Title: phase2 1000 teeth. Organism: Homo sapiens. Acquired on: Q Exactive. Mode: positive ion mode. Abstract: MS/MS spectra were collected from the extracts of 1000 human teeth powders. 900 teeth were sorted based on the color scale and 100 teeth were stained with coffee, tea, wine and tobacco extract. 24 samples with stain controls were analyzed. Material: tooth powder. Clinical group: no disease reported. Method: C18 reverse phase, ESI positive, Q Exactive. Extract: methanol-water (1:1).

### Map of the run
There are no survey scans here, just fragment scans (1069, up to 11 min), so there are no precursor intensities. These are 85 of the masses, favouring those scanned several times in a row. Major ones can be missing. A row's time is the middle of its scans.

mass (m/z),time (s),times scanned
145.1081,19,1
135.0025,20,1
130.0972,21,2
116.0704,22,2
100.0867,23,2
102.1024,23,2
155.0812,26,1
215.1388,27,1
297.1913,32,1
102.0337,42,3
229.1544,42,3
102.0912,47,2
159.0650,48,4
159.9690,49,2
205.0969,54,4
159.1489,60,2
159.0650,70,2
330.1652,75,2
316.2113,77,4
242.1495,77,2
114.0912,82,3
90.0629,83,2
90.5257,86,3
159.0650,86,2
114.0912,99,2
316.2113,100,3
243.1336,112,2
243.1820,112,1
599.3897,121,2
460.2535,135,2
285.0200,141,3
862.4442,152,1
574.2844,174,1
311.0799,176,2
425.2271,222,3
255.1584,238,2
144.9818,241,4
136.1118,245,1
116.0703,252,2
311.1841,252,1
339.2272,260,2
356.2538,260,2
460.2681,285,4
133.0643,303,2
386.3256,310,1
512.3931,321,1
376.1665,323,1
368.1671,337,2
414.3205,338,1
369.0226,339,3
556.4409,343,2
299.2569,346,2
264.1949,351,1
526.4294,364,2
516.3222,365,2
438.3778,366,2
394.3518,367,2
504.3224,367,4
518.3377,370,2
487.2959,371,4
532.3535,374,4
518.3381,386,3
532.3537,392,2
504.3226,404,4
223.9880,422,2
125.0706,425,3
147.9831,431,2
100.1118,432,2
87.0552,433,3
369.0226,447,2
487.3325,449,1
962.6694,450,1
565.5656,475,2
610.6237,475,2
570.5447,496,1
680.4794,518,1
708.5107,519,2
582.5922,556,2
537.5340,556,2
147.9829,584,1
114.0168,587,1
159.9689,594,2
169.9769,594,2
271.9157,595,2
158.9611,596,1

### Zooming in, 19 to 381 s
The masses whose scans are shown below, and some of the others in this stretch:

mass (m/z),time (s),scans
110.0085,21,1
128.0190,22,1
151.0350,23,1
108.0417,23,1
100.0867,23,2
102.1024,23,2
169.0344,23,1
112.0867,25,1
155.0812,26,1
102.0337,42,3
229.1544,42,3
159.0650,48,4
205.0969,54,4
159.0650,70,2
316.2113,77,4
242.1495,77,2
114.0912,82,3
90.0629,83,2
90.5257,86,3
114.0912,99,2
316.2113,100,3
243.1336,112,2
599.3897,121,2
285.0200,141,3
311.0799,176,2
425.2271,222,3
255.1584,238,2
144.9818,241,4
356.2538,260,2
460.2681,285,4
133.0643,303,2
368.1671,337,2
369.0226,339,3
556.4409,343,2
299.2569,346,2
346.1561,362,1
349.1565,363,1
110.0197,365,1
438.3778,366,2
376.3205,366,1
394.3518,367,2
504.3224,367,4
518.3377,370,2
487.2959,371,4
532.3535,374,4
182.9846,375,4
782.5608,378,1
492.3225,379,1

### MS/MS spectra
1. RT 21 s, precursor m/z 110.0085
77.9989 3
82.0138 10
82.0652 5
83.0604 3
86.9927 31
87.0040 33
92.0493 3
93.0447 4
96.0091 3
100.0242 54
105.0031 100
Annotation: Probably not a sample metabolite as such: magnesium adduct ion, MgC3H4NO2+.

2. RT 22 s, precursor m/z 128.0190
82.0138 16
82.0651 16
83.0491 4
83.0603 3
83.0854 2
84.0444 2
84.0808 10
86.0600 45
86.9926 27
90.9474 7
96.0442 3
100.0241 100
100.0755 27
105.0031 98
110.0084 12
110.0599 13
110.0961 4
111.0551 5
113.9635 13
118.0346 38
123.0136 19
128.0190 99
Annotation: Probably not a sample metabolite as such: magnesium adduct ion, MgC3H6NO3+.

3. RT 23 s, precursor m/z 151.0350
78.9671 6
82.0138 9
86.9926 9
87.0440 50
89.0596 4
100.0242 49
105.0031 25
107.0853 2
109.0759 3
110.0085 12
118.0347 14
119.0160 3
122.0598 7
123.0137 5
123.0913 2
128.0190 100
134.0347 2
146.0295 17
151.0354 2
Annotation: Probably not a sample metabolite as such: magnesium adduct ion, MgC5H7N2O2+. A better scan would help confirm this.

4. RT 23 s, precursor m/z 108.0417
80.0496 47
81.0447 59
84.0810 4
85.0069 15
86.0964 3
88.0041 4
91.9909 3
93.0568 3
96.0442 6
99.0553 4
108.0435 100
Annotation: No confident formula. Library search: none.

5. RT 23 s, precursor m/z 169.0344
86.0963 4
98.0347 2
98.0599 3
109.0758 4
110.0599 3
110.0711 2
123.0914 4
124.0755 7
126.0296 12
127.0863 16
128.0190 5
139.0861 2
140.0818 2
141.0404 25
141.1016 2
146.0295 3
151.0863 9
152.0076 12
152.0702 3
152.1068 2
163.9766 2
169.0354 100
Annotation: Neutral losses: NH3 to 152.0076, CO to 141.0404, HNCO to 126.0296. Tentatively Uric acid, O=c1[nH]c(=O)c2[nH]c(O)nc2[nH]1 or a related isomer (C5H4N4O3, [M+H]+).

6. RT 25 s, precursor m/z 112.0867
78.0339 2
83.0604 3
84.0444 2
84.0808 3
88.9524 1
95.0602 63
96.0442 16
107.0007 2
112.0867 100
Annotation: Neutral losses: NH3 to 95.0602. [M+H]+ of C5H9N3, probably Histamine, NCCc1c[nH]cn1.
Ranked candidates for C5H9N3 [M+H]+: Histamine, NCCc1c[nH]cn1, p=0.81 | something else, p=0.19

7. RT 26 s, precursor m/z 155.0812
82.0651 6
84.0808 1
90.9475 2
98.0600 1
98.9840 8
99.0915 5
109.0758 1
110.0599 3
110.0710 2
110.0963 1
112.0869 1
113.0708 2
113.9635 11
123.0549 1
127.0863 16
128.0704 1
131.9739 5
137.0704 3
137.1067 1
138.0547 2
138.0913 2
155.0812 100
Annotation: Neutral losses: NH3 to 138.0547, H2O to 137.0704, CO to 127.0863, CH3NO to 110.0599. Likely Cyclo-prolylglycine, O=C1NCC(=O)N2CCCC12 or a close isomer (C7H10N2O2, [M+H]+).

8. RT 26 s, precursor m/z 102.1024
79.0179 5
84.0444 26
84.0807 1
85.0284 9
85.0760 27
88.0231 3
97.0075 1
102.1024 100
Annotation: Neutral losses: NH3 to 85.0760. Ion C4H12N3+, likely [M+H]+ of C4H11N3; structure open.

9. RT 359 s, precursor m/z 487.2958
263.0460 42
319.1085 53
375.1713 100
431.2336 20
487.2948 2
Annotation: Neutral losses: C4H8 to 431.2336. [M+H]+ of C29H43O4P; best candidate, uncertain: CC(C)(C)c1cc2c(c(C(C)(C)C)c1)OP(=O)(O)Oc1c(cc(C(C)(C)C)cc1C(C)(C)C)C2. Class: Organic phosphoric acids and derivatives.
Ranked candidates for C29H43O4P [M+H]+: CC(C)(C)c1cc2c(c(C(C)(C)C)c1)OP(=O)(O)Oc1c(cc(C(C)(C)C)cc1C(C)(C)C)C2, p=0.54 | CC(C)(C)c1ccc2c(C(C)(C)C)c1Cc1c(C(C)(C)C)ccc(c1C(C)(C)C)OP(=O)(O)O2, p=0.04 | COP1(=O)Oc2c(cc(C(C)(C)C)cc2C(C)(C)C)-c2cc(C(C)(C)C)cc(C(C)(C)C)c2O1, p=0.04 | CC(C)(C)c1cc2c(c(C(C)(C)C)c1)Cc1c(cc(C(C)(C)C)cc1C(C)(C)C)OP(=O)(O)O2, p=0.04 | something else, p=0.34

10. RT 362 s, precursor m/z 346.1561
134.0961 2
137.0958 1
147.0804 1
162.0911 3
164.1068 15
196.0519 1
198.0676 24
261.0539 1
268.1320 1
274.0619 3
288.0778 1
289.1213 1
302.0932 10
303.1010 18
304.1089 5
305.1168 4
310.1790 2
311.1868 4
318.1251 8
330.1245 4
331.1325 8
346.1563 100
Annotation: Neutral losses: C2H4 to 318.1251, C3H6 to 304.1089. Ion C20H25ClNO2+, likely [M+H]+ of C20H24ClNO2; structure open.
Ranked candidates for C20H24ClNO2 [M+H]+: CC1=CC(=O)C(C(C)C)=CC1=Nc1cc(C(C)C)c(O)c(Cl)c1C (in silico), p=0.11 | something else, p=0.89

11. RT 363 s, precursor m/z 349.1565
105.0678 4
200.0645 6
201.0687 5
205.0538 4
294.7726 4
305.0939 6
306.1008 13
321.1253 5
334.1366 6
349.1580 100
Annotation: Neutral losses: C2H4 to 321.1253. Tentative composition C19H18FN6+.
Ranked candidates for C19H17FN6 [M+H]+: CCn1c(-c2cc(F)cc(C#N)c2)cc2c3c(ncn3C)c(NC)nc21, p=0.12 | [C-]#[N+]c1cc(F)cc(-c2cc3c4c(ncn4C)c(NC)nc3n2CC)c1, p=0.03 | something else, p=0.85

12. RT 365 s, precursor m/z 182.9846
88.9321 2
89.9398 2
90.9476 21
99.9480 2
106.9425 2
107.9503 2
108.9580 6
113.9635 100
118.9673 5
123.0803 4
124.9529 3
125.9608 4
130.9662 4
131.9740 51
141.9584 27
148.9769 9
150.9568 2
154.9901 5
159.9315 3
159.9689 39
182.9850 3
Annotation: Likely inorganic or metal-containing ion.

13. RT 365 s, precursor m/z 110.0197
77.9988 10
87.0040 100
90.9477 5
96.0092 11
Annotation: Likely inorganic or metal-containing ion.

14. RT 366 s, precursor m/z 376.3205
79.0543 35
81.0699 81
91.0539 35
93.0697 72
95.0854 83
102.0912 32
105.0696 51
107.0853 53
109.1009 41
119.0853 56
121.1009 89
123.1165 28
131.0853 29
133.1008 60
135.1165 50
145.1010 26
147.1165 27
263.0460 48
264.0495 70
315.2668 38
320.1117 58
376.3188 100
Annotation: A weak lead: NAE 22:4, C24H41NO2, [M+H]+.

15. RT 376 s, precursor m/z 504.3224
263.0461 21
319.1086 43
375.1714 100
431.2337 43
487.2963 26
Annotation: This mass peaks at the same time as that of scan 9, and the two masses fit one molecule, C29H43O4P, as [M+H]+ there and [M+NH4]+ here. Neutral losses: NH3 to 487.2963. [M+NH4]+ of C29H43O4P; best candidate, uncertain: CC(C)(C)c1cc2c(c(C(C)(C)C)c1)OP(=O)(O)Oc1c(cc(C(C)(C)C)cc1C(C)(C)C)C2.
Ranked candidates for C29H43O4P [M+NH4]+: CC(C)(C)c1cc2c(c(C(C)(C)C)c1)OP(=O)(O)Oc1c(cc(C(C)(C)C)cc1C(C)(C)C)C2, p=0.63 | something else, p=0.37

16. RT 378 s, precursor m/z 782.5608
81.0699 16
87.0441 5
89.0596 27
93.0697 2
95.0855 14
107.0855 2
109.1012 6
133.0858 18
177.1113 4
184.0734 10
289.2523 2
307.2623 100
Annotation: Ion C40H80NO13+, likely [M+NH4]+ of C40H76O13; structure open.
Ranked candidates for C40H76O13 [M+NH4]+: CCCCCC=CCC=CCCCCCCCC(=O)OCCOCCOCCOCCOCCOCCOCCOCCOCCOCCOCCO (in silico), p=0.20 | something else, p=0.80

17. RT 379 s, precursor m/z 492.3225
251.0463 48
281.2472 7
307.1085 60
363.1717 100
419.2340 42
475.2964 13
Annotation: Neutral losses: NH3 to 475.2964. [M+NH4]+ of C28H43O4P; best candidate, uncertain: bis(2,4-ditert-butylphenyl) hydrogen phosphate, CC(C)(C)c1ccc(OP(=O)(O)Oc2ccc(C(C)(C)C)cc2C(C)(C)C)c(C(C)(C)C)c1. Class: Organic phosphoric acids and derivatives.
Ranked candidates for C28H43O4P [M+NH4]+: bis(2,4-ditert-butylphenyl) hydrogen phosphate, CC(C)(C)c1ccc(OP(=O)(O)Oc2ccc(C(C)(C)C)cc2C(C)(C)C)c(C(C)(C)C)c1, p=0.64 | bis(2,6-ditert-butylphenyl) hydrogen phosphate, CC(C)(C)c1cccc(C(C)(C)C)c1OP(=O)(O)Oc1c(C(C)(C)C)cccc1C(C)(C)C, p=0.04 | bis(3,5-ditert-butylphenyl) hydrogen phosphate, CC(C)(C)c1cc(OP(=O)(O)Oc2cc(C(C)(C)C)cc(C(C)(C)C)c2)cc(C(C)(C)C)c1, p=0.03 | something else, p=0.29

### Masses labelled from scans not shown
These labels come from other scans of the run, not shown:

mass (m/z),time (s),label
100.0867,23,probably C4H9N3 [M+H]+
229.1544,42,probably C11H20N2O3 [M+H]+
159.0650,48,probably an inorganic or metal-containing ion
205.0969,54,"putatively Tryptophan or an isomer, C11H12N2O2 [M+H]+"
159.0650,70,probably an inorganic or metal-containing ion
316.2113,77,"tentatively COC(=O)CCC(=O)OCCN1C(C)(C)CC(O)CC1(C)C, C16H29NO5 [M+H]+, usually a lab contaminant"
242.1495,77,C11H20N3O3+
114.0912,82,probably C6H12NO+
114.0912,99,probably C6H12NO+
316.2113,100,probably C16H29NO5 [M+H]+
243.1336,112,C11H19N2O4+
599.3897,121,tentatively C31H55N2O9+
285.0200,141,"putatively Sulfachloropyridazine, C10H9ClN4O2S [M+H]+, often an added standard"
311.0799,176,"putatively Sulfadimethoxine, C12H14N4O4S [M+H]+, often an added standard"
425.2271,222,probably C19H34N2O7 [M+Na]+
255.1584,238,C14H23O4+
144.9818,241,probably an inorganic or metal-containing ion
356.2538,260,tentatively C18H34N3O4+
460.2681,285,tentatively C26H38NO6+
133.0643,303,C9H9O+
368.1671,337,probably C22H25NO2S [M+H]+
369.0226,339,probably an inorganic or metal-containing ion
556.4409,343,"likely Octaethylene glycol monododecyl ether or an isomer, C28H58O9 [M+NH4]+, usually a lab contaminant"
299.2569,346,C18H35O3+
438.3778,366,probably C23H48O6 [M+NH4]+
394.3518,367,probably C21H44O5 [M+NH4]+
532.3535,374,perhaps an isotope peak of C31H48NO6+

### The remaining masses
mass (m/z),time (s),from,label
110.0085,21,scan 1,probably a magnesium adduct ion
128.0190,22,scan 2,probably a magnesium adduct ion
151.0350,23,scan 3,probably a magnesium adduct ion
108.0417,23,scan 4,unlabelled
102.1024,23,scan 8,probably C4H11N3 [M+H]+
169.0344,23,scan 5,"tentatively Uric acid or an isomer, C5H4N4O3 [M+H]+"
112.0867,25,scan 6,"likely Histamine, C5H9N3 [M+H]+"
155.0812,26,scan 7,"likely Cyclo-prolylglycine or an isomer, C7H10N2O2 [M+H]+"
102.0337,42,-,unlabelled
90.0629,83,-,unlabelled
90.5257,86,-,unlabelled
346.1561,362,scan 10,probably C20H24ClNO2 [M+H]+
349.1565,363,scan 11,tentatively C19H18FN6+
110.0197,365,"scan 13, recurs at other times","probably an inorganic or metal-containing ion (perhaps background, or a peak's tail)"
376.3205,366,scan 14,"tentatively NAE 22:4, C24H41NO2 [M+H]+"
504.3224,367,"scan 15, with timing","probably [M+NH4]+ of the molecule that gives 487.2959 (C29H43O4P), usually a lab contaminant"
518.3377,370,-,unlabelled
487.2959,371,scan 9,"tentatively CC(C)(C)c1cc2c(c(C(C)(C)C)c1)OP(=O)(O)Oc1c(cc(C(C)(C)C)cc1C(C)(C)C)C2, C29H43O4P [M+H]+, usually a lab contaminant"
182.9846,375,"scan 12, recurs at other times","probably an inorganic or metal-containing ion (perhaps background, or a peak's tail)"
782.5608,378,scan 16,probably C40H76O13 [M+NH4]+
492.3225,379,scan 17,"tentatively bis(2,4-ditert-butylphenyl) hydrogen phosphate, C28H43O4P [M+NH4]+, usually a lab contaminant"

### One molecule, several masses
- At 371 s, 2 masses probably come from one molecule, tentatively CC(C)(C)c1cc2c(c(C(C)(C)C)c1)OP(=O)(O)Oc1c(cc(C(C)(C)C)cc1C(C)(C)C)C2 (C29H43O4P), usually a lab contaminant: 487.2959 [M+H]+ and 504.3224 [M+NH4]+.